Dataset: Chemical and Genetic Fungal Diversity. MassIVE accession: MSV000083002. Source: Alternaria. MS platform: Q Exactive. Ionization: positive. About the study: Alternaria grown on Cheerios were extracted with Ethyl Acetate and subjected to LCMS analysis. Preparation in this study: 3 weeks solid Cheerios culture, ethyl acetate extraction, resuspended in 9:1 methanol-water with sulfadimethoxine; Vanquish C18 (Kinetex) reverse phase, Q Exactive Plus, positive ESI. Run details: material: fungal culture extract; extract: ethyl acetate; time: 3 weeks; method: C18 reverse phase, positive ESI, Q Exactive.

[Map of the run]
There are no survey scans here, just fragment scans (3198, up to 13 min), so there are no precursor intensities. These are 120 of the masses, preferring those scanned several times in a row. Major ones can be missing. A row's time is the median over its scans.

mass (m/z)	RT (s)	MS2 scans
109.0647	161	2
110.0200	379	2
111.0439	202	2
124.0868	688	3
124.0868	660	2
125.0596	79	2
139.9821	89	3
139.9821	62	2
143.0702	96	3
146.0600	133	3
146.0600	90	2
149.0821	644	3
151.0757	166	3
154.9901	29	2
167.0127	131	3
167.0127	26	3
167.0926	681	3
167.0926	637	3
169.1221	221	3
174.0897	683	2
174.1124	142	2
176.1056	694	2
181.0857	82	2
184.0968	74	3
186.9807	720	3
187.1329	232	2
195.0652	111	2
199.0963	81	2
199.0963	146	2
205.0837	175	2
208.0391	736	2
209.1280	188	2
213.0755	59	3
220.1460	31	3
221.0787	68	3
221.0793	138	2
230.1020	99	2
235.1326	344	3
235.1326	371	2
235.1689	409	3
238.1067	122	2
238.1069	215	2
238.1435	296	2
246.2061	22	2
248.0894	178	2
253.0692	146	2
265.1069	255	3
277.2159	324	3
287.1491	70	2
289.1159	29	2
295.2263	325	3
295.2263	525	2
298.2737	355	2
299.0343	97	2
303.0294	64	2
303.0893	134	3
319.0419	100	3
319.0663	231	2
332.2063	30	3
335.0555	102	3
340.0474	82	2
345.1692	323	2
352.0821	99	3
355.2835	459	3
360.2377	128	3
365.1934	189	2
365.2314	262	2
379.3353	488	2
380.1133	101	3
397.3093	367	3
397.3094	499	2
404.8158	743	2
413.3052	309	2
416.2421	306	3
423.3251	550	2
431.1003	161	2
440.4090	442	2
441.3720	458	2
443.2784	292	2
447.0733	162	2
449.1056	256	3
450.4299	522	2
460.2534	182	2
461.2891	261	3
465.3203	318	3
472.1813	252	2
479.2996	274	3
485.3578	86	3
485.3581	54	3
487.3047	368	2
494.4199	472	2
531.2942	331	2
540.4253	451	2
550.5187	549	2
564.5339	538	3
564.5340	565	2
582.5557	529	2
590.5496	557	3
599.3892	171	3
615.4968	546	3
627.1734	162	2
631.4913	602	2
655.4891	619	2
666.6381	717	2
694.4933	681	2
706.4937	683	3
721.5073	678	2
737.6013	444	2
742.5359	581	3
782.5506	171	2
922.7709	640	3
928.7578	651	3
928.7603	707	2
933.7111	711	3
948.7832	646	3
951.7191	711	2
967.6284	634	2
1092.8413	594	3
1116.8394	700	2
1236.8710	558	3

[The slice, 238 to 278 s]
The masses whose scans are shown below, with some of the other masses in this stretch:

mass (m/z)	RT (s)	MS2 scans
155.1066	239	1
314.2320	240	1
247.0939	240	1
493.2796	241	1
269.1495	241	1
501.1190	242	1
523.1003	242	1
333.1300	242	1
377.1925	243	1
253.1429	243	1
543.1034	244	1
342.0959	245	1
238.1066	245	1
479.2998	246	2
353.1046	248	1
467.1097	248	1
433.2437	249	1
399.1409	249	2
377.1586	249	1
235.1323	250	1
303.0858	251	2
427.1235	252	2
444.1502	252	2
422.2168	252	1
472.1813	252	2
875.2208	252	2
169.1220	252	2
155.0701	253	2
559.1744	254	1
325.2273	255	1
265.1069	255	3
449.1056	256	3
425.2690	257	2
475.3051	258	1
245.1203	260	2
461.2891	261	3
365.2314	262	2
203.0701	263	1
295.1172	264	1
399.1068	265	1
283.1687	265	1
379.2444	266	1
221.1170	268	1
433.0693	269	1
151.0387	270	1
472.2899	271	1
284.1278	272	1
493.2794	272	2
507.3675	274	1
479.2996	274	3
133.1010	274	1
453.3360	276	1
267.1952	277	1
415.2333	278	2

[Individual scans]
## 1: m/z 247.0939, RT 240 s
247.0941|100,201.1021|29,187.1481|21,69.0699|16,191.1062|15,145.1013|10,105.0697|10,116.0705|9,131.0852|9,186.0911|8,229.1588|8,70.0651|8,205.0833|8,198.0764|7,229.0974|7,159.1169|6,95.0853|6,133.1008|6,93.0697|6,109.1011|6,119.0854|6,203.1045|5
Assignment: Neutral losses: C2H2O to 205.0833, CO2 to 203.1045. Small ions: 145.1013 C11H13+, 131.0852 C10H11+, 116.0705 C5H10NO2+, 105.0697 C8H9+, 69.0699 C5H9+.

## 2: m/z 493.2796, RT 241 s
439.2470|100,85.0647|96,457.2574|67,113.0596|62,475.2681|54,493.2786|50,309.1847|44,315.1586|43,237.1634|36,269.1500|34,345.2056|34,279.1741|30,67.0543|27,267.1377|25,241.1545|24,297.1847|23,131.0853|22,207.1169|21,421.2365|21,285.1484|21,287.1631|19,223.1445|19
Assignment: Neutral losses: H2O to 475.2681, 3 H2O to 439.2470. C27H41O8+; most likely C27H40O8 as [M+H]+. No structure assigned. Likely class: Steroids and steroid derivatives.

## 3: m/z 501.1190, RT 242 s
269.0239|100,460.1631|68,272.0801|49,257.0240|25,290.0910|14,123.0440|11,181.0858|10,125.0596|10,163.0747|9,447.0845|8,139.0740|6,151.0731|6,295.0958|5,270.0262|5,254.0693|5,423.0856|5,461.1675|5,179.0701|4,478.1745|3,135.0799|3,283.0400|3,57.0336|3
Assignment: Tentative composition C28H21O9+. Possibly formed in the source.

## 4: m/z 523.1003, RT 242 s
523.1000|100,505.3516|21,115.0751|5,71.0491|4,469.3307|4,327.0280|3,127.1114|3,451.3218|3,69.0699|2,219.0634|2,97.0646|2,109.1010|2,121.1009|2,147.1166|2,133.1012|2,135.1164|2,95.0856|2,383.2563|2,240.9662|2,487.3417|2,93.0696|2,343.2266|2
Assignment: Small ions: 127.1114 C8H15O+, 115.0751 C6H11O2+, 97.0646 C6H9O+, 71.0491 C4H7O+, 69.0699 C5H9+.

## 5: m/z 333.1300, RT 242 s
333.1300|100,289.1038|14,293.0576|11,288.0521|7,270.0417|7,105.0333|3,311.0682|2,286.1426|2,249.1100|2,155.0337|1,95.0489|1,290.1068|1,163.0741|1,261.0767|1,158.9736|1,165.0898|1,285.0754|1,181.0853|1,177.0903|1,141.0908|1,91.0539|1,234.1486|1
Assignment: Tentative composition C16H22NaO6+. This scan alone may not settle the call.

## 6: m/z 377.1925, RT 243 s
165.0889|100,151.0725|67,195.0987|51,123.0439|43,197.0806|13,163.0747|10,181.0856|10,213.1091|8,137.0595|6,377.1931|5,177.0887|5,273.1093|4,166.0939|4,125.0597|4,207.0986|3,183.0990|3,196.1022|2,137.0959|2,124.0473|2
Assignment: Tentative composition C19H30NaO6+. Another ion of the same compound would help confirm this.

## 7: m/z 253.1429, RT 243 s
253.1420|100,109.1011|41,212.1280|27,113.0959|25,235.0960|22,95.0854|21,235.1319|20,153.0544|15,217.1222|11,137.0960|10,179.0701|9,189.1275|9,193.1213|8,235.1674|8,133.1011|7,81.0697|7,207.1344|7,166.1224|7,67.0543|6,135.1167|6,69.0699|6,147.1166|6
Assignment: Neutral losses: H2O to 235.1319, 2 H2O to 217.1222, C2H4O2 to 193.1213, CH2O2 + H2O to 189.1275. Small ions: 153.0544 C8H9O3+, 137.0960 C9H13O+, 113.0959 C7H13O+, 109.1011 C8H13+, 95.0854 C7H11+.

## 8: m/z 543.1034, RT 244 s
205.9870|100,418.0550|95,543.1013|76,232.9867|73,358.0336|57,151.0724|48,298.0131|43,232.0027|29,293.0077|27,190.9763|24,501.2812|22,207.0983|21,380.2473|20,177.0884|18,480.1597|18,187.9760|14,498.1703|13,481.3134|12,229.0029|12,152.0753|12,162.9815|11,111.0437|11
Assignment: Small ions: 111.0437 C6H7O2+.

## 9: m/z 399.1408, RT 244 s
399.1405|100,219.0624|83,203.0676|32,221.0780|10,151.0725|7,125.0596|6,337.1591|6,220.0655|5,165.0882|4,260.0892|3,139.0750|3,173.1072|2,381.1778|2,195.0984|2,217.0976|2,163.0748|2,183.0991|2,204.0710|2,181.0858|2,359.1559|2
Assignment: C20H24NaO7+; most likely C20H24O7 as [M+Na]+. No structure assigned.

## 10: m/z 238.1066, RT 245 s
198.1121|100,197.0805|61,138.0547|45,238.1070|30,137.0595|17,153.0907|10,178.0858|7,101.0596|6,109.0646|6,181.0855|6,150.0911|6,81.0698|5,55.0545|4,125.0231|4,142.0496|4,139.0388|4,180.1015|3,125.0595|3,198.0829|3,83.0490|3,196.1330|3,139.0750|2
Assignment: C12H16NO4+; most likely C12H16NO4 as [M]+. No structure assigned.
Structure candidates for C12H16NO4 [M]+, most likely first:
  COC(=O)c1ccc[n+](CCCCC(=O)O)c1 (in silico), p=0.12
  something else, p=0.88

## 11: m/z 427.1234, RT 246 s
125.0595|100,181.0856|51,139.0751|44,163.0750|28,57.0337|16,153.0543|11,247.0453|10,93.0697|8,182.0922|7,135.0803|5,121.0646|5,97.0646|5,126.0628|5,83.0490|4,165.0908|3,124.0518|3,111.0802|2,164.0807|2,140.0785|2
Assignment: Tentative composition C20H27O6S2+. Another ion of the same compound would help confirm this.

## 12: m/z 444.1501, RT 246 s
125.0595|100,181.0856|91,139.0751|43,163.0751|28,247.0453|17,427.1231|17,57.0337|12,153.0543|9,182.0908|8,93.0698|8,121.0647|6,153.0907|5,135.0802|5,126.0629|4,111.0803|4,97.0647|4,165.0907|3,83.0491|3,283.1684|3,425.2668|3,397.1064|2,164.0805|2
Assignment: Neutral losses: NH3 to 427.1231. Tentative composition C20H30NO6S2+. Another ion of the same compound would help confirm this.

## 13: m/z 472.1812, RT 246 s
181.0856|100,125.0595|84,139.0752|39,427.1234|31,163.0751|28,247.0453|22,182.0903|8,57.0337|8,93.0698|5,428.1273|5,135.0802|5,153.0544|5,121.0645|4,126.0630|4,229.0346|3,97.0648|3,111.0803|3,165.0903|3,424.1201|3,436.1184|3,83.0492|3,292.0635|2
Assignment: Neutral losses: C2H7N to 427.1234. Small ions: 139.0752 C8H11O2+, 125.0595 C7H9O2+, 93.0698 C7H9+, 57.0337 C3H5O+. Formula candidates: C21H30NO11+, score 0.78.

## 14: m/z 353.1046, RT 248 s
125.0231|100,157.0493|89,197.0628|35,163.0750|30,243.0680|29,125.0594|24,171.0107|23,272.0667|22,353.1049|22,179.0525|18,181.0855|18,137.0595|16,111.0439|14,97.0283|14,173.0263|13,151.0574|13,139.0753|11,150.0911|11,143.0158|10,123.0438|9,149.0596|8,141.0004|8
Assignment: Tentative composition C17H21O6S+.

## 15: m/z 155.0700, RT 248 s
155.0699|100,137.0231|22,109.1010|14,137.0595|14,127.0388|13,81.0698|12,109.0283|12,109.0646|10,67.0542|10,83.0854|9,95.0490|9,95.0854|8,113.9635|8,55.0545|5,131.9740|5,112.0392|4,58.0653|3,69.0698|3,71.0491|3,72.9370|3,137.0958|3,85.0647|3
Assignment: Neutral losses: H2O to 137.0595, C2H4 to 127.0388, C2H6O to 109.0283, C2H2O3 to 81.0698. C8H11O3+; most likely C8H10O3 as [M+H]+. No structure assigned.

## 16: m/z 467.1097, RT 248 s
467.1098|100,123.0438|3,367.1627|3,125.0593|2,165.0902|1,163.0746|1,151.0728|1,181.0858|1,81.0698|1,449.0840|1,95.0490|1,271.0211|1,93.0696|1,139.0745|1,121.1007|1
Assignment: Tentative composition C23H24KO8+. Another ion of the same compound would help confirm this.

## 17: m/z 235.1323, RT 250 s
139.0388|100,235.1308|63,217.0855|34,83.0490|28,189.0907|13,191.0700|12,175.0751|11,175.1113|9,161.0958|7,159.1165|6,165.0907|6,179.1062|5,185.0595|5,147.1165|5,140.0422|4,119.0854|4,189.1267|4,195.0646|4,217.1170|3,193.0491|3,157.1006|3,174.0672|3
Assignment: Neutral losses: C2H6O to 189.0907. Small ions: 159.1165 C12H15+, 139.0388 C7H7O3+, 83.0490 C5H7O+.

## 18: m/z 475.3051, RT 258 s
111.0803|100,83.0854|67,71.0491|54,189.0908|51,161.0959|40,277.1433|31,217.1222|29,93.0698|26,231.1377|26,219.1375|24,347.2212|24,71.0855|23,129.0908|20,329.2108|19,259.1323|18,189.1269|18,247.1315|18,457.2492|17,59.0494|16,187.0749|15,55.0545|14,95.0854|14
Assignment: Small ions: 111.0803 C7H11O+, 93.0698 C7H9+, 83.0854 C6H11+, 71.0855 C5H11+, 71.0491 C4H7O+. Formula candidates: C28H43O6+, score 0.88.

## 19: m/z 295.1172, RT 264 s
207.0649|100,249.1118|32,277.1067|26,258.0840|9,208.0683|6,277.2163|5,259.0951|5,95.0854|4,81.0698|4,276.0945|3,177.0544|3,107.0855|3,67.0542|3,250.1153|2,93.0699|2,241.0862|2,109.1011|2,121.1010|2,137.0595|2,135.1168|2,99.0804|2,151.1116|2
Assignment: Neutral losses: H2O to 277.1067, CH2O2 to 249.1118. Tentatively COc1c(C)c2c(c(O)c1CCC(C)C(=O)O)C(=O)OC2 or a related isomer (C15H18O6, [M+H]+).
Structure candidates for C15H18O6 [M+H]+, most likely first:
  COc1c(C)c2c(c(O)c1CCC(C)C(=O)O)C(=O)OC2, p=0.22
  something else, p=0.78

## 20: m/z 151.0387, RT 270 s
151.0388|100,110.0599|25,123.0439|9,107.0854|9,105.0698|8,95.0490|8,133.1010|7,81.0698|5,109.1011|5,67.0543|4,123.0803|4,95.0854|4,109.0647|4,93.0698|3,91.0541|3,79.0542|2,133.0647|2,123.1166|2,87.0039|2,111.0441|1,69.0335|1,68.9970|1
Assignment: Neutral losses: CO to 123.0439. Ion formula C8H7O3+; adduct and structure open. This scan alone may not settle the call.

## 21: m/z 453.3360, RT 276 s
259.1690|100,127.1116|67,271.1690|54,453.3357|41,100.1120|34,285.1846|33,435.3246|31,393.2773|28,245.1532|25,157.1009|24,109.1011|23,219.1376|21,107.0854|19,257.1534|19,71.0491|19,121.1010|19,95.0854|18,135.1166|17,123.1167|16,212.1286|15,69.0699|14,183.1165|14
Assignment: Neutral losses: H2O to 435.3246. Ion formula C30H45O3+; adduct and structure open. This scan alone may not settle the call.

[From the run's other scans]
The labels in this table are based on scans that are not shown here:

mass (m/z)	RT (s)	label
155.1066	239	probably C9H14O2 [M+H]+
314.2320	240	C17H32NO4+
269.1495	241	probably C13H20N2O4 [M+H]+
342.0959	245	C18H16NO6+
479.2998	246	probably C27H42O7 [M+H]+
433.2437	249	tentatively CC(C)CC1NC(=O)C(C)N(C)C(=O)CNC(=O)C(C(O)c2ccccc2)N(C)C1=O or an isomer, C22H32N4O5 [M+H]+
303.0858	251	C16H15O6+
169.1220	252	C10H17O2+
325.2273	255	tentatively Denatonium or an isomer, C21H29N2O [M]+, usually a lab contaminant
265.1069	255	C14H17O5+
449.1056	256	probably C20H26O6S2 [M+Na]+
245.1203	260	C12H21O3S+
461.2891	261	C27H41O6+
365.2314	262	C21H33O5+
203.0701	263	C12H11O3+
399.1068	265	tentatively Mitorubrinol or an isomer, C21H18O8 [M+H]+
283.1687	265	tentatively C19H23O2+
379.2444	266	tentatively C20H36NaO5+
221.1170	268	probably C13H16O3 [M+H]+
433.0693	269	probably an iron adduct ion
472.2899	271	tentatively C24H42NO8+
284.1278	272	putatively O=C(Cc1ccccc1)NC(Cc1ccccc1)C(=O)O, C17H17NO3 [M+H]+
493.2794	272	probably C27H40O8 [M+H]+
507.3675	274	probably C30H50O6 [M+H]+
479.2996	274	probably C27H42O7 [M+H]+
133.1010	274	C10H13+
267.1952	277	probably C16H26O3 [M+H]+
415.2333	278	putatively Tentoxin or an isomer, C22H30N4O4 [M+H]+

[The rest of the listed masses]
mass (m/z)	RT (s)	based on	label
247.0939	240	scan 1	unlabelled
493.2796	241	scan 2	probably C27H40O8 [M+H]+
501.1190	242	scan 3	tentatively C28H21O9+
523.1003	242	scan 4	unlabelled
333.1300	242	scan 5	tentatively C16H22NaO6+
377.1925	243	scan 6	tentatively C19H30NaO6+
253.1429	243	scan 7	unlabelled
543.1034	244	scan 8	unlabelled
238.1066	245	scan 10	probably C12H16NO4 [M]+
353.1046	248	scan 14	tentatively C17H21O6S+
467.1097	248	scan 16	tentatively C23H24KO8+
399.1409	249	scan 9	probably C20H24O7 [M+Na]+
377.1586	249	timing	probably [M+H]+ of the molecule that gives 399.1409 (C20H24O7)
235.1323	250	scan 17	unlabelled
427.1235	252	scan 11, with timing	probably [M+H]+ of the molecule that gives 449.1056 (C20H26O6S2)
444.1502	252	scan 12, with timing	probably [M+NH4]+ of the molecule that gives 449.1056 (C20H26O6S2)
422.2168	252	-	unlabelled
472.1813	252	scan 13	unlabelled
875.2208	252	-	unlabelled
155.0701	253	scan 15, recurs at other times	probably C8H10O3 [M+H]+ (perhaps background, or a peak's tail)
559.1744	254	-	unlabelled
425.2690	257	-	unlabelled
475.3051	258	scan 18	unlabelled
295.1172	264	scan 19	tentatively COc1c(C)c2c(c(O)c1CCC(C)C(=O)O)C(=O)OC2 or an isomer, C15H18O6 [M+H]+
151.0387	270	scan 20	probably C8H7O3+
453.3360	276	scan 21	probably C30H45O3+

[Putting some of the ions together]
- At 249 s, 2 masses probably come from one molecule, C20H24O7: 399.1409 [M+Na]+ and 377.1586 [M+H]+.
- At 256 s, 3 masses probably come from one molecule, C20H26O6S2: 449.1056 [M+Na]+, 427.1235 [M+H]+ and 444.1502 [M+NH4]+.